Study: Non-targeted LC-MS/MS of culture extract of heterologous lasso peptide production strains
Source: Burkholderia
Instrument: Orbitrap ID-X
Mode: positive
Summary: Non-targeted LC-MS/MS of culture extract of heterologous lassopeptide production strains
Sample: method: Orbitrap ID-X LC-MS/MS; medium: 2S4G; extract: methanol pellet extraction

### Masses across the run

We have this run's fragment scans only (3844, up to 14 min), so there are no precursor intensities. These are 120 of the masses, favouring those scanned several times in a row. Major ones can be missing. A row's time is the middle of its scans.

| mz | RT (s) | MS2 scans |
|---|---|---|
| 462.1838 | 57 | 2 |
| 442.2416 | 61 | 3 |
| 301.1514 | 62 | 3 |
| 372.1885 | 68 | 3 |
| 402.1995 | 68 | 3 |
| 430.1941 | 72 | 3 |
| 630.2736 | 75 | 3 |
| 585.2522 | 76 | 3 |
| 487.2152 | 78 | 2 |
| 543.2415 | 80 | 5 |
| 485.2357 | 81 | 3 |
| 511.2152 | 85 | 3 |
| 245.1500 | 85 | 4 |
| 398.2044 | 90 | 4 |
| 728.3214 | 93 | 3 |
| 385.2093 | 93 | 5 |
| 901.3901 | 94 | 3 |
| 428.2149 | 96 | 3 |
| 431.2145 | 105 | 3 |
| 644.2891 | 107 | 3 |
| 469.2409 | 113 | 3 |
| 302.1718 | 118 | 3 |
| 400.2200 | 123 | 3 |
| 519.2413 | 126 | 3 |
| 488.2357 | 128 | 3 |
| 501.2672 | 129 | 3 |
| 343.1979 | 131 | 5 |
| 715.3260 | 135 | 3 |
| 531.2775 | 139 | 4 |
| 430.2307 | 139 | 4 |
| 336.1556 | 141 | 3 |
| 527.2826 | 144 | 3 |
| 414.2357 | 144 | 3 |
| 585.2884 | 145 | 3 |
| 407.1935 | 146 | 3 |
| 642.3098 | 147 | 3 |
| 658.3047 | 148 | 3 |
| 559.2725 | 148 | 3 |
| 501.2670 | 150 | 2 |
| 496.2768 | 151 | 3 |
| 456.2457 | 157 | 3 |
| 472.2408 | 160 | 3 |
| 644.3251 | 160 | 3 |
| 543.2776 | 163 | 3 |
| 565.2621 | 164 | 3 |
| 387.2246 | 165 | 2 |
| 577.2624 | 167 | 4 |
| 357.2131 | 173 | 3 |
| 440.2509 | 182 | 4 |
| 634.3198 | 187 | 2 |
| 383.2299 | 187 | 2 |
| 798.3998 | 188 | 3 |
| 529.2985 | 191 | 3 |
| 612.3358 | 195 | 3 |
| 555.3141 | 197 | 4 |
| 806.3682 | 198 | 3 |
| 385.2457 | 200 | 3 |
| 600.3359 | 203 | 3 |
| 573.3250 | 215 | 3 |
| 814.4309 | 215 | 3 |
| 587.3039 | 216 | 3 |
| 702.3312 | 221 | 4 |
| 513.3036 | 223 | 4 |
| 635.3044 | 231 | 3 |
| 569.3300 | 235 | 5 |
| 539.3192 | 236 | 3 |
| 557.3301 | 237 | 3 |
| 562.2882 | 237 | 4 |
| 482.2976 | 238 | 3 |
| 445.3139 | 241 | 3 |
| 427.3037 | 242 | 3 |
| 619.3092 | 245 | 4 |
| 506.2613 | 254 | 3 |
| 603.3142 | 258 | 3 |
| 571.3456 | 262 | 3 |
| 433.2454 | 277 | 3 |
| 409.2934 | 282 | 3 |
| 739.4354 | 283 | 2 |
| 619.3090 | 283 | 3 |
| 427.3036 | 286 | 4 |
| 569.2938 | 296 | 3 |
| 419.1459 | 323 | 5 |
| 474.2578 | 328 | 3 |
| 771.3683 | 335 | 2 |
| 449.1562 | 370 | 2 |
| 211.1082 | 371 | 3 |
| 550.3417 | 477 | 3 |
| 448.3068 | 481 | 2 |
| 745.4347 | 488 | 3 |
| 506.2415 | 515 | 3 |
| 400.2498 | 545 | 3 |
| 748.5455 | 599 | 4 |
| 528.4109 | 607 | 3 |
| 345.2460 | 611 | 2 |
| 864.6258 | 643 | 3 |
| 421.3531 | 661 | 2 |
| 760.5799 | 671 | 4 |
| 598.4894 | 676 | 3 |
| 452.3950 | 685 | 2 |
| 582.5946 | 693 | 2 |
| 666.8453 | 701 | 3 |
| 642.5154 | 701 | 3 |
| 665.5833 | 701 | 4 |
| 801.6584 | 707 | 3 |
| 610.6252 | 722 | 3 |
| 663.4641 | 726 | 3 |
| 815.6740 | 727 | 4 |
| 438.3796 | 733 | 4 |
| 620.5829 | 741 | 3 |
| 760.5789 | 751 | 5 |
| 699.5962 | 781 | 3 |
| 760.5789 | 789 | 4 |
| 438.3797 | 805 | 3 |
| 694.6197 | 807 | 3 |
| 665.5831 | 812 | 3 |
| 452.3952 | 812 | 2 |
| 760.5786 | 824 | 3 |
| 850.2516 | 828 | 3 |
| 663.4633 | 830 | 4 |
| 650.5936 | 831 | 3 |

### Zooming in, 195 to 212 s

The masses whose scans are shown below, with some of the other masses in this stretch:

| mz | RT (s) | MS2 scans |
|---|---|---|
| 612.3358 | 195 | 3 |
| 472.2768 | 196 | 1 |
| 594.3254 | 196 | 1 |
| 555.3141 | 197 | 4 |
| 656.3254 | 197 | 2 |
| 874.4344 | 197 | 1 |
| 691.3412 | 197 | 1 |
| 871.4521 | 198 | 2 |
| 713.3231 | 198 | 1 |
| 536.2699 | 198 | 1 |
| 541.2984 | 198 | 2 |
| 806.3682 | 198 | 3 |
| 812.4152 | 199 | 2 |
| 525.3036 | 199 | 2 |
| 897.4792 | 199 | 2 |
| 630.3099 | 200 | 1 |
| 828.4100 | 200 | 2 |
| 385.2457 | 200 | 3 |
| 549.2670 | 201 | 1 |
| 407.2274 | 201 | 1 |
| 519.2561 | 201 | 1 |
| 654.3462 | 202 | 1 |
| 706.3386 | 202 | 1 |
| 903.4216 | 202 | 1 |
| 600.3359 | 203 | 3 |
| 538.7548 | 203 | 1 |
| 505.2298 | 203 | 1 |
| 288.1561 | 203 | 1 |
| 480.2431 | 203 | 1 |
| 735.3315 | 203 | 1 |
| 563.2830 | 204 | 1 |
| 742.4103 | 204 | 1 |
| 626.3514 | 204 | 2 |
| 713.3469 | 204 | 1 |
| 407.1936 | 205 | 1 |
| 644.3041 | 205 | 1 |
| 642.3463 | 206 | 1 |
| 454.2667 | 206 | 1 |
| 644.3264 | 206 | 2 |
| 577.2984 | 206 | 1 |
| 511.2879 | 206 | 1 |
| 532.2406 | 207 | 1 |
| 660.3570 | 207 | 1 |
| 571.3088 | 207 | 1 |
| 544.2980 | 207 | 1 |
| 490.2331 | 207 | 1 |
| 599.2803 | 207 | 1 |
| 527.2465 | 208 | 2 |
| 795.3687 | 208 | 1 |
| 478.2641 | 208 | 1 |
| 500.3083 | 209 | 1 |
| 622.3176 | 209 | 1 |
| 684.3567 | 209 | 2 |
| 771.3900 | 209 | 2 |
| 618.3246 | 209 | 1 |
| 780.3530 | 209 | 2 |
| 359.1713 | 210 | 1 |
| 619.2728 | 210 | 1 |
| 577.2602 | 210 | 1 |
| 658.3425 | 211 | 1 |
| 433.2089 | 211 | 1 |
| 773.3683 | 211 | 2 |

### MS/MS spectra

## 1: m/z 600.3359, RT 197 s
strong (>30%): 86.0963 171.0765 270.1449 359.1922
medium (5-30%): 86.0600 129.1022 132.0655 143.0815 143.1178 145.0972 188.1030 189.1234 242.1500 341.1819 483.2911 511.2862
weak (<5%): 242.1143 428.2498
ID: C26H46N7O9+; most likely C26H45N7O9 as [M+H]+. No structure assigned.
Assigned peaks:
  511.2862 C23H39N6O7+ (C3H7NO2 lost)
  483.2911 C22H39N6O6+
  428.2498 C19H34N5O6+
  359.1922 C15H27N4O6+
  270.1449 C12H20N3O4+
  242.1500 C11H20N3O3+
  189.1234 C8H17N2O3+
  188.1030 C7H14N3O3+
  171.0765 C7H11N2O3+
  145.0972 C6H13N2O2+
  143.1178 C7H15N2O+
  143.0815 C6H11N2O2+
  132.0655 C5H10NO3+
  129.1022 C6H13N2O+
  86.0963 C5H12N+
  86.0600 C4H8NO+

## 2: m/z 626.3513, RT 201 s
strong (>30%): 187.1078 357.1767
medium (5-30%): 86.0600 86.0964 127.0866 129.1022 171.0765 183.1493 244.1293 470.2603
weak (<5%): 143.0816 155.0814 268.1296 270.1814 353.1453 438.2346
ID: C28H48N7O9+; most likely C28H47N7O9 as [M+H]+. No structure assigned. This scan alone may not settle the call.
Assigned peaks:
  470.2603 C21H36N5O7+
  357.1767 C15H25N4O6+
  244.1293 C10H18N3O4+
  187.1078 C8H15N2O3+
  183.1493 C10H19N2O+
  171.0765 C7H11N2O3+
  155.0814 C7H11N2O2+
  129.1022 C6H13N2O+
  127.0866 C6H11N2O+
  86.0964 C5H12N+
  86.0600 C4H8NO+

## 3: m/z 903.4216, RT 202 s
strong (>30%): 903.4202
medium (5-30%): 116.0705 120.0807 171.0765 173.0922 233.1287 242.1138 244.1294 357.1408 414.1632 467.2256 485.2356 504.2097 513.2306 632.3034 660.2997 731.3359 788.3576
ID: By mass alone: 173.0922 C7H13N2O3+, 171.0765 C7H11N2O3+, 120.0807 C8H10N+, 116.0705 C5H10NO2+. Commonly read as 120.0807 (phenylalanine immonium), though other structures fit.

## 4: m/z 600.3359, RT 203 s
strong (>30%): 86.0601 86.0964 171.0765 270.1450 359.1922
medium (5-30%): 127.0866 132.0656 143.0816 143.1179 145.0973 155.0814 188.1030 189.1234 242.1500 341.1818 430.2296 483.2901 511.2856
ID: C26H46N7O9+; most likely C26H45N7O9 as [M+H]+. No structure assigned.
Assigned peaks:
  511.2856 C23H39N6O7+ (C3H7NO2 lost)
  430.2296 C18H32N5O7+
  359.1922 C15H27N4O6+
  270.1450 C12H20N3O4+
  242.1500 C11H20N3O3+
  189.1234 C8H17N2O3+
  188.1030 C7H14N3O3+
  171.0765 C7H11N2O3+
  155.0814 C7H11N2O2+
  145.0973 C6H13N2O2+
  143.1179 C7H15N2O+
  143.0816 C6H11N2O2+
  132.0656 C5H10NO3+
  127.0866 C6H11N2O+
  86.0964 C5H12N+
  86.0601 C4H8NO+

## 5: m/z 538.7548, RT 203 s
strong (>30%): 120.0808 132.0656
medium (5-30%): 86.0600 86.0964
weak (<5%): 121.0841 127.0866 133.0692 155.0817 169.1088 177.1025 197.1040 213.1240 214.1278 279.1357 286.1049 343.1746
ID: By mass alone: 132.0656 C5H10NO3+, 120.0808 C8H10N+, 86.0964 C5H12N+, 86.0600 C4H8NO+. Commonly read as 120.0808 (phenylalanine immonium), 86.0964 (leucine or isoleucine immonium), though other structures fit.

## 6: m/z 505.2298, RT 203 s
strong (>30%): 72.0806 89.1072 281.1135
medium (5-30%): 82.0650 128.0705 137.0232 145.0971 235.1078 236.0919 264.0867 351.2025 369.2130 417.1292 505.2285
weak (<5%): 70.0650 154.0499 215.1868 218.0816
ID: C24H33N4O8+; most likely C24H32N4O8 as [M+H]+. No structure assigned. Likely class: Benzene and substituted derivatives.
Candidates for C24H32N4O8 [M+H]+, with the chance of each:
  NCCCCNC(=O)C(CCC(O)CNC(=O)c1cccc(O)c1O)NC(=O)c1cccc(O)c1O (in silico), p=0.05
  NCCCCNC(=O)C(NC(=O)c1cccc(O)c1O)C(O)CCCNC(=O)c1cccc(O)c1O (in silico), p=0.05
  none of these, p=0.90
Assigned peaks:
  505.2285 C24H33N4O8+ (precursor)
  417.1292 C20H21N2O8+ (C4H12N2 lost)
  369.2130 C17H29N4O5+
  281.1135 C13H17N2O5+
  264.0867 C13H14NO5+
  236.0919 C12H14NO4+
  235.1078 C12H15N2O3+
  145.0971 C6H13N2O2+
  137.0232 C7H5O3+
  128.0705 C6H10NO2+
  89.1072 C4H13N2+
  82.0650 C5H8N+
  72.0806 C4H10N+

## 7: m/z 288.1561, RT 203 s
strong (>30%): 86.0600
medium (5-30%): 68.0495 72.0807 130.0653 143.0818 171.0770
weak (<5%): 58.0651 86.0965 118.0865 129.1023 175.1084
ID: Composition C12H22N3O5+; not identified further. Likely class: Carboxylic acids and derivatives.
Assigned peaks:
  171.0770 C7H11N2O3+
  143.0818 C6H11N2O2+
  130.0653 C9H8N+
  129.1023 C6H13N2O+
  86.0600 C4H8NO+
  72.0807 C4H10N+
  68.0495 C4H6N+

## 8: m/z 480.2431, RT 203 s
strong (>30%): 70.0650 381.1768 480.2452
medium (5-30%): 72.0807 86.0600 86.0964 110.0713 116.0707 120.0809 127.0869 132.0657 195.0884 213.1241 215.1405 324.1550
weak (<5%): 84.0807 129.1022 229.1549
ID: C20H35N5NaO7+; most likely C20H35N5O7 as [M+Na]+. No structure assigned. Likely class: Carboxylic acids and derivatives. Another ion of the same compound would help confirm this.
Assigned peaks:
  480.2452 C20H35N5NaO7+ (precursor)
  381.1768 C17H25N4O6+
  324.1550 C15H22N3O5+
  229.1549 C11H21N2O3+
  215.1405 C13H20NaO+
  132.0657 C5H10NO3+
  129.1022 C6H13N2O+
  127.0869 C6H11N2O+
  120.0809 C8H10N+
  116.0707 C5H10NO2+
  110.0713 C5H8N3+
  86.0964 C5H12N+
  86.0600 C4H8NO+
  84.0807 C5H10N+
  72.0807 C4H10N+
  70.0650 C4H8N+

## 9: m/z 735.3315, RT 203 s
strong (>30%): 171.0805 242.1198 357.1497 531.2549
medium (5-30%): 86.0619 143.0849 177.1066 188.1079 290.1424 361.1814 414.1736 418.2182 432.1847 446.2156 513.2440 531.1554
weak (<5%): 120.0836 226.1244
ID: C32H47N8O12+; most likely C32H46N8O12 as [M+H]+. No structure assigned. This scan alone may not settle the call.
Candidates for C32H46N8O12 [M+H]+, with the chance of each:
  CC(NC(=O)CNC(=O)C1CC(O)CN1C(=O)C(Cc1ccccc1)NC(=O)CN)C(=O)NC(CC(=O)O)C(=O)NCC(=O)NC(C(=O)O)C(C)C (in silico), p=0.10
  none of these, p=0.90
Assigned peaks:
  361.1814 C12H29N2O10+
  188.1079 C12H14NO+
  171.0805 C12H11O+
  143.0849 C11H11+

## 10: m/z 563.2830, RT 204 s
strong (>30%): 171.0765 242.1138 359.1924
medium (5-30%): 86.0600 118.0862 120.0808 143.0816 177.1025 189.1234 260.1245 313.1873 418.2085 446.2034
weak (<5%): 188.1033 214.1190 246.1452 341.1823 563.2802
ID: C26H39N6O8+; most likely C26H38N6O8 as [M+H]+. No structure assigned. Likely class: Carboxylic acids and derivatives.
Candidates for C26H38N6O8 [M+H]+, with the chance of each:
  CC(NC(=O)CNC(=O)C1CC(O)CN1C(=O)C(Cc1ccccc1)NC(=O)CN)C(=O)NC(C(=O)O)C(C)C (in silico), p=0.13
  none of these, p=0.87
Assigned peaks:
  563.2802 C26H39N6O8+ (precursor)
  446.2034 C21H28N5O6+
  418.2085 C20H28N5O5+
  359.1924 C15H27N4O6+
  313.1873 C14H25N4O4+
  260.1245 C10H18N3O5+
  246.1452 C10H20N3O4+
  242.1138 C10H16N3O4+
  189.1234 C8H17N2O3+
  188.1033 C7H14N3O3+
  177.1025 C10H13N2O+
  171.0765 C7H11N2O3+
  143.0816 C6H11N2O2+
  120.0808 C8H10N+
  118.0862 C5H12NO2+
  86.0600 C4H8NO+

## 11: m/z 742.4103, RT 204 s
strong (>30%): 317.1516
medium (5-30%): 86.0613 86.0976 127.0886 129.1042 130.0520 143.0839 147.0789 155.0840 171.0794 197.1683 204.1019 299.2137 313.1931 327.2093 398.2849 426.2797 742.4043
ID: Tentative composition C32H56N9O11+. This scan alone may not settle the call.
Assigned peaks:
  742.4043 C32H56N9O11+ (precursor)
  327.2093 C9H27N8O5+
  313.1931 C8H25N8O5+
  204.1019 C12H14NO2+
  171.0794 C10H9N3+•
  147.0789 C8H9N3+•

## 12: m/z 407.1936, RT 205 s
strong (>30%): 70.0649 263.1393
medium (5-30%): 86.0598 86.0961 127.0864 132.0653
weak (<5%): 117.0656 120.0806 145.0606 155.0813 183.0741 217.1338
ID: C19H27N4O6+; most likely C19H26N4O6 as [M+H]+. No structure assigned. Likely class: Polypeptides.
Candidates for C19H26N4O6 [M+H]+, with the chance of each:
  NC(CO)C(=O)NCC(=O)N1CCCC1C(=O)NC(Cc1ccccc1)C(=O)O (in silico), p=0.15
  none of these, p=0.85
Assigned peaks:
  263.1393 C14H19N2O3+
  132.0653 C5H10NO3+
  127.0864 C6H11N2O+
  120.0806 C8H10N+
  86.0961 C5H12N+
  86.0598 C4H8NO+
  70.0649 C4H8N+

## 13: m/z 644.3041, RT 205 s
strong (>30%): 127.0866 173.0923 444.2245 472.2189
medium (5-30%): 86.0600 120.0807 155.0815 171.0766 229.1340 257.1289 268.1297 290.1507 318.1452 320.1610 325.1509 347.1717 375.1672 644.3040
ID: C30H42N7O9+; most likely C30H41N7O9 as [M+H]+. No structure assigned.
Assigned peaks:
  644.3040 C30H42N7O9+ (precursor)
  472.2189 C23H30N5O6+
  375.1672 C18H23N4O5+
  347.1717 C17H23N4O4+
  325.1509 C14H21N4O5+
  290.1507 C15H20N3O3+
  257.1289 C15H17N2O2+
  229.1340 C14H17N2O+
  173.0923 C7H13N2O3+
  171.0766 C7H11N2O3+
  155.0815 C7H11N2O2+
  127.0866 C6H11N2O+
  120.0807 C8H10N+
  86.0600 C4H8NO+

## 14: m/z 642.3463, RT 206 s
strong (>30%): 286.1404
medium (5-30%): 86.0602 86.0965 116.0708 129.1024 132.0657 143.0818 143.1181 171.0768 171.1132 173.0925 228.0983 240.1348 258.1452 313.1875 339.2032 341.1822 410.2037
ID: C28H48N7O10+; most likely C28H47N7O10 as [M+H]+. No structure assigned. Likely class: Carboxylic acids and derivatives.
Assigned peaks:
  341.1822 C15H25N4O5+
  339.2032 C16H27N4O4+
  313.1875 C14H25N4O4+
  240.1348 C11H18N3O3+
  173.0925 C7H13N2O3+
  171.1132 C8H15N2O2+
  171.0768 C7H11N2O3+
  143.1181 C7H15N2O+
  143.0818 C6H11N2O2+
  132.0657 C5H10NO3+
  129.1024 C6H13N2O+
  116.0708 C5H10NO2+
  86.0965 C5H12N+
  86.0602 C4H8NO+

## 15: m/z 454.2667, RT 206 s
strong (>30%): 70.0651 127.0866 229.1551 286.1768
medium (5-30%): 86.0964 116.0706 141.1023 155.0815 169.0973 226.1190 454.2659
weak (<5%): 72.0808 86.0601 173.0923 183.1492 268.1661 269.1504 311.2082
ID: C21H36N5O6+; most likely C21H35N5O6 as [M+H]+. No structure assigned.
Assigned peaks:
  454.2659 C21H36N5O6+ (precursor)
  286.1768 C13H24N3O4+
  229.1551 C11H21N2O3+
  226.1190 C10H16N3O3+
  173.0923 C7H13N2O3+
  169.0973 C8H13N2O2+
  155.0815 C7H11N2O2+
  141.1023 C7H13N2O+
  127.0866 C6H11N2O+
  116.0706 C5H10NO2+
  86.0964 C5H12N+
  72.0808 C4H10N+
  70.0651 C4H8N+

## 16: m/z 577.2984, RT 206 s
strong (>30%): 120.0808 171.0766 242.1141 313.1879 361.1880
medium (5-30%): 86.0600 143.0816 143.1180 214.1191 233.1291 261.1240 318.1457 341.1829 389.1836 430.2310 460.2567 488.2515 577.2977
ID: Tentative composition C25H42N6NaO8+. Another ion of the same compound would help confirm this.
Assigned peaks:
  577.2977 C25H42N6NaO8+ (precursor)
  488.2515 C24H34N5O6+
  460.2567 C23H34N5O5+
  361.1880 C18H25N4O4+
  318.1457 C16H20N3O4+
  242.1141 C10H16N3O4+
  233.1291 C13H17N2O2+
  214.1191 C9H16N3O3+
  171.0766 C7H11N2O3+
  143.1180 C7H15N2O+
  143.0816 C6H11N2O2+
  120.0808 C8H10N+
  86.0600 C4H8NO+

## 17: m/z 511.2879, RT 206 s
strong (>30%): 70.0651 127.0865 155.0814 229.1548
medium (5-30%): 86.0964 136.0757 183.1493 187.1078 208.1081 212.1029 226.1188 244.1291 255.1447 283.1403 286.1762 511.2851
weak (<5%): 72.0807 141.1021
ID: C23H39N6O7+; most likely C23H38N6O7 as [M+H]+. No structure assigned.
Assigned peaks:
  511.2851 C23H39N6O7+ (precursor)
  286.1762 C13H24N3O4+
  283.1403 C12H19N4O4+
  244.1291 C10H18N3O4+
  229.1548 C11H21N2O3+
  226.1188 C10H16N3O3+
  212.1029 C9H14N3O3+
  208.1081 C10H14N3O2+
  187.1078 C8H15N2O3+
  183.1493 C10H19N2O+
  155.0814 C7H11N2O2+
  141.1021 C7H13N2O+
  136.0757 C8H10NO+
  127.0865 C6H11N2O+
  86.0964 C5H12N+
  72.0807 C4H10N+
  70.0651 C4H8N+

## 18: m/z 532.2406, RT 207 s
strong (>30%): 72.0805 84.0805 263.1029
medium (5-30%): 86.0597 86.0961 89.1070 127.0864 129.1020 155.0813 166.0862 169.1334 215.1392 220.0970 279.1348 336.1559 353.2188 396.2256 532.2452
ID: Tentative composition C23H35N5NaO8+. Another ion of the same compound would help confirm this.
Assigned peaks:
  263.1029 C13H15N2O4+
  220.0970 C12H14NO3+
  215.1392 C10H19N2O3+
  169.1334 C9H17N2O+
  166.0862 C9H12NO2+
  155.0813 C7H11N2O2+
  129.1020 C6H13N2O+
  127.0864 C6H11N2O+
  89.1070 C4H13N2+
  86.0961 C5H12N+
  86.0597 C4H8NO+
  84.0805 C5H10N+
  72.0805 C4H10N+

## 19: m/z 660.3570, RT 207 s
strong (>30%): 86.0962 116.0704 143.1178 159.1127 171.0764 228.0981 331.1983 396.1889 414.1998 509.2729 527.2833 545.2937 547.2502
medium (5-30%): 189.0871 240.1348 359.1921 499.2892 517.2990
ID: C28H50N7O11+; most likely C28H49N7O11 as [M+H]+. No structure assigned.
Assigned peaks:
  547.2502 C25H35N6O8+
  396.1889 C17H26N5O6+
  331.1983 C14H27N4O5+
  240.1348 C11H18N3O3+
  228.0981 C9H14N3O4+
  189.0871 C7H13N2O4+
  171.0764 C7H11N2O3+
  159.1127 C7H15N2O2+
  143.1178 C7H15N2O+
  116.0704 C5H10NO2+
  86.0962 C5H12N+

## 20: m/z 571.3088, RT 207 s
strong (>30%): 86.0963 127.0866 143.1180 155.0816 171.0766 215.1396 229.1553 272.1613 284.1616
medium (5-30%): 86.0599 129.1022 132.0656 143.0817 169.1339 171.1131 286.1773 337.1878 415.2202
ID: C25H43N6O9+; most likely C25H42N6O9 as [M+H]+. No structure assigned. This scan alone may not settle the call.
Assigned peaks:
  337.1878 C16H25N4O4+
  272.1613 C12H22N3O4+
  229.1553 C11H21N2O3+
  215.1396 C10H19N2O3+
  171.1131 C8H15N2O2+
  171.0766 C7H11N2O3+
  169.1339 C9H17N2O+
  155.0816 C7H11N2O2+
  143.1180 C7H15N2O+
  143.0817 C6H11N2O2+
  132.0656 C5H10NO3+
  129.1022 C6H13N2O+
  127.0866 C6H11N2O+
  86.0963 C5H12N+
  86.0599 C4H8NO+

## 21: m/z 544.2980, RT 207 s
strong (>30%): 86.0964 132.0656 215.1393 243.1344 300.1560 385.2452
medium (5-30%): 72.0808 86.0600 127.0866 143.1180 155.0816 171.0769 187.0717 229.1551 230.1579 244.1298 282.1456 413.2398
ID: Tentative composition C24H42N5O9+.
Assigned peaks:
  413.2398 C19H33N4O6+
  385.2452 C18H33N4O5+
  300.1560 C13H22N3O5+
  282.1456 C13H20N3O4+
  244.1298 C10H18N3O4+
  243.1344 C11H19N2O4+
  229.1551 C11H21N2O3+
  215.1393 C10H19N2O3+
  187.0717 C7H11N2O4+
  171.0769 C7H11N2O3+
  155.0816 C7H11N2O2+
  143.1180 C7H15N2O+
  132.0656 C5H10NO3+
  127.0866 C6H11N2O+
  86.0964 C5H12N+
  86.0600 C4H8NO+
  72.0808 C4H10N+

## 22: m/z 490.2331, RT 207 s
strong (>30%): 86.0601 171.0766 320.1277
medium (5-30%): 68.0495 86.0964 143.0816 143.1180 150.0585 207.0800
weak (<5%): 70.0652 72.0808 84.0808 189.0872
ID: Tentative composition C20H36N5O7S+.
Assigned peaks:
  320.1277 C12H22N3O5S+
  171.0766 C7H11N2O3+
  150.0585 C5H12NO2S+
  143.1180 C7H15N2O+
  143.0816 C6H11N2O2+
  86.0964 C5H12N+
  86.0601 C4H8NO+
  70.0652 C4H8N+
  68.0495 C4H6N+

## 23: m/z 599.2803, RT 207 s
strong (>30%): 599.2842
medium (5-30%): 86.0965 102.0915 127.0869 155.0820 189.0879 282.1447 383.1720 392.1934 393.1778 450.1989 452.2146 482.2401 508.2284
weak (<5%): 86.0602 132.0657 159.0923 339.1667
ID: By mass alone: 159.0923 C10H11N2+, 155.0820 C7H11N2O2+, 132.0657 C5H10NO3+, 127.0869 C6H11N2O+, 102.0915 C5H12NO+, 86.0965 C5H12N+, 86.0602 C4H8NO+. Commonly read as 159.0923 (tryptophan immonium), 86.0965 (leucine or isoleucine immonium), though other structures fit.

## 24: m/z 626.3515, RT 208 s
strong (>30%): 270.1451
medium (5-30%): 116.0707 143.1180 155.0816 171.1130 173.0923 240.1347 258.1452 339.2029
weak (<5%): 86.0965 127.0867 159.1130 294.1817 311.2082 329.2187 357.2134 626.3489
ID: C28H48N7O9+; most likely C28H47N7O9 as [M+H]+. No structure assigned. Likely class: Polypeptides.
Assigned peaks:
  626.3489 C28H48N7O9+ (precursor)
  339.2029 C16H27N4O4+
  311.2082 C15H27N4O3+
  240.1347 C11H18N3O3+
  173.0923 C7H13N2O3+
  171.1130 C8H15N2O2+
  159.1130 C7H15N2O2+
  155.0816 C7H11N2O2+
  143.1180 C7H15N2O+
  116.0707 C5H10NO2+

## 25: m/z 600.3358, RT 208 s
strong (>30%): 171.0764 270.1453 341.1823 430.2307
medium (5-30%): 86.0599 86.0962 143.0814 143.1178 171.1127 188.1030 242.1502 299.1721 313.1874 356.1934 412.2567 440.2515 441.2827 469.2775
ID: Tentative composition C26H46N7O9+.
Candidates for C26H45N7O9 [M+H]+, with the chance of each:
  CC(C)CC(NC(=O)CNC(=O)C(CC(C)C)NC(=O)C(CCC(N)=O)NC(=O)CNC(=O)C1CC(O)CN1)C(=O)O, p=0.21
  CC(C)CC(NC(=O)C(NC(=O)C(C)NC(=O)C(CCC(N)=O)NC(=O)CNC(=O)C1CC(O)CN1)C(C)C)C(=O)O, p=0.04
  none of these, p=0.75
Assigned peaks:
  469.2775 C21H37N6O6+
  441.2827 C20H37N6O5+
  440.2515 C20H34N5O6+
  430.2307 C18H32N5O7+
  356.1934 C15H26N5O5+
  341.1823 C15H25N4O5+
  313.1874 C14H25N4O4+
  299.1721 C13H23N4O4+
  242.1502 C11H20N3O3+
  188.1030 C7H14N3O3+
  171.1127 C8H15N2O2+
  171.0764 C7H11N2O3+
  143.1178 C7H15N2O+
  143.0814 C6H11N2O2+
  86.0962 C5H12N+
  86.0599 C4H8NO+

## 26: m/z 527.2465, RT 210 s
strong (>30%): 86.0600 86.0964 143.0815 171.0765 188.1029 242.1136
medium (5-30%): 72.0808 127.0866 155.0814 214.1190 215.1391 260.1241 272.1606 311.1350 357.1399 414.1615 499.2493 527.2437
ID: C22H35N6O9+; most likely C22H34N6O9 as [M+H]+. No structure assigned.
Assigned peaks:
  527.2437 C22H35N6O9+ (precursor)
  499.2493 C21H35N6O8+ (CO lost)
  414.1615 C16H24N5O8+
  357.1399 C14H21N4O7+
  272.1606 C12H22N3O4+
  260.1241 C10H18N3O5+
  242.1136 C10H16N3O4+
  215.1391 C10H19N2O3+
  214.1190 C9H16N3O3+
  188.1029 C7H14N3O3+
  171.0765 C7H11N2O3+
  155.0814 C7H11N2O2+
  143.0815 C6H11N2O2+
  127.0866 C6H11N2O+
  86.0964 C5H12N+
  86.0600 C4H8NO+
  72.0808 C4H10N+

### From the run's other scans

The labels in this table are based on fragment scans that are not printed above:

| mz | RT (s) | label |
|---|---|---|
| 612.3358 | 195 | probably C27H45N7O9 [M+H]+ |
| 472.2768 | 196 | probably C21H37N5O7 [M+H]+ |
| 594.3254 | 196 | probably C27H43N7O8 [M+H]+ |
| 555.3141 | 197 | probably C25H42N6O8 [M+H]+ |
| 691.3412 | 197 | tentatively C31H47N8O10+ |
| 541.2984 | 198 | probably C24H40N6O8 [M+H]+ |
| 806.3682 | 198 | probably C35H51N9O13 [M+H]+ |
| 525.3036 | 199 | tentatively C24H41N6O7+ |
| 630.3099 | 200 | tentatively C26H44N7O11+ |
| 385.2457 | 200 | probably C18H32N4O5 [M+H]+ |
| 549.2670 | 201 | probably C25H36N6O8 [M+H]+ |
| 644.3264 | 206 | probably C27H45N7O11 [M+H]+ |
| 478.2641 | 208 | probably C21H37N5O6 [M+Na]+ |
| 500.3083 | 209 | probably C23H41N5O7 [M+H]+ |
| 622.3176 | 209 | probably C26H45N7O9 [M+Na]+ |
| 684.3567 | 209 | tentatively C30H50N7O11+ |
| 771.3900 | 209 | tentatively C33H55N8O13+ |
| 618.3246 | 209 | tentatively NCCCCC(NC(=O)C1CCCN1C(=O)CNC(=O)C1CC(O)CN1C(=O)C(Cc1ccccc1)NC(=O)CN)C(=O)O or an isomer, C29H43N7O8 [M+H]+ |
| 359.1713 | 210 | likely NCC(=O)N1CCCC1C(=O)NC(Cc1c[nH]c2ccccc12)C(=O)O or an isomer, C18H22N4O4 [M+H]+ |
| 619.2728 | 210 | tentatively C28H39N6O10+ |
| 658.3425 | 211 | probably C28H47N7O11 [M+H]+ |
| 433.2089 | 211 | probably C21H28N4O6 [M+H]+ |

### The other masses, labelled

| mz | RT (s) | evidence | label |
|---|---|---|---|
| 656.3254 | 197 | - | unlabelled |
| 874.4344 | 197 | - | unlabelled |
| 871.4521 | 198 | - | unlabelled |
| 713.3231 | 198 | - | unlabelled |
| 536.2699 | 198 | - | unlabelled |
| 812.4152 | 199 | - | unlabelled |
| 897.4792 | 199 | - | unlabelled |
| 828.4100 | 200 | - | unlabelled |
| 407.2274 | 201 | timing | probably [M+Na]+ of the molecule that gives 385.2457 (C18H32N4O5) |
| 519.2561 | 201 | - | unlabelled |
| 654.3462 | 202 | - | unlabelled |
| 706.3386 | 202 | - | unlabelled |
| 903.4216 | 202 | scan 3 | unlabelled |
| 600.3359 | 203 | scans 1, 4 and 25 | probably C26H45N7O9 [M+H]+ |
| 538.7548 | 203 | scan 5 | unlabelled |
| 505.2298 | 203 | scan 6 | probably C24H32N4O8 [M+H]+ |
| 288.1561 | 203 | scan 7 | C12H22N3O5+ |
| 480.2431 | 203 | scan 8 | probably C20H35N5O7 [M+Na]+ |
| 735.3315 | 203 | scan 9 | probably C32H46N8O12 [M+H]+ |
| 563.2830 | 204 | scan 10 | probably C26H38N6O8 [M+H]+ |
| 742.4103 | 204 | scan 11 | tentatively C32H56N9O11+ |
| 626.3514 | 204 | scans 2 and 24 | probably C28H47N7O9 [M+H]+ |
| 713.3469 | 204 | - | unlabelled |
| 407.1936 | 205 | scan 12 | probably C19H26N4O6 [M+H]+ |
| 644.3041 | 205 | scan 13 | probably C30H41N7O9 [M+H]+ |
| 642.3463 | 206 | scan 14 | probably C28H47N7O10 [M+H]+ |
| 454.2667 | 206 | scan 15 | probably C21H35N5O6 [M+H]+ |
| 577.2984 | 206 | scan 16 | tentatively C25H42N6NaO8+ |
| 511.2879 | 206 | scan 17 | probably C23H38N6O7 [M+H]+ |
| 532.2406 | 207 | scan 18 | tentatively C23H35N5NaO8+ |
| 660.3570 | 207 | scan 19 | probably C28H49N7O11 [M+H]+ |
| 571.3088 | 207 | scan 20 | probably C25H42N6O9 [M+H]+ |
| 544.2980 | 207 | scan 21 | tentatively C24H42N5O9+ |
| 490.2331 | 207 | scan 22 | tentatively C20H36N5O7S+ |
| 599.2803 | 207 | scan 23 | unlabelled |
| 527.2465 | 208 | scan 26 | probably C22H34N6O9 [M+H]+ |
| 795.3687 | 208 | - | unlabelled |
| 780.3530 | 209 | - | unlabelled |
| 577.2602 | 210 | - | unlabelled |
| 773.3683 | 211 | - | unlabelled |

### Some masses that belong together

- At 200 s, 2 masses probably come from one molecule, C18H32N4O5: 385.2457 [M+H]+ and 407.2274 [M+Na]+.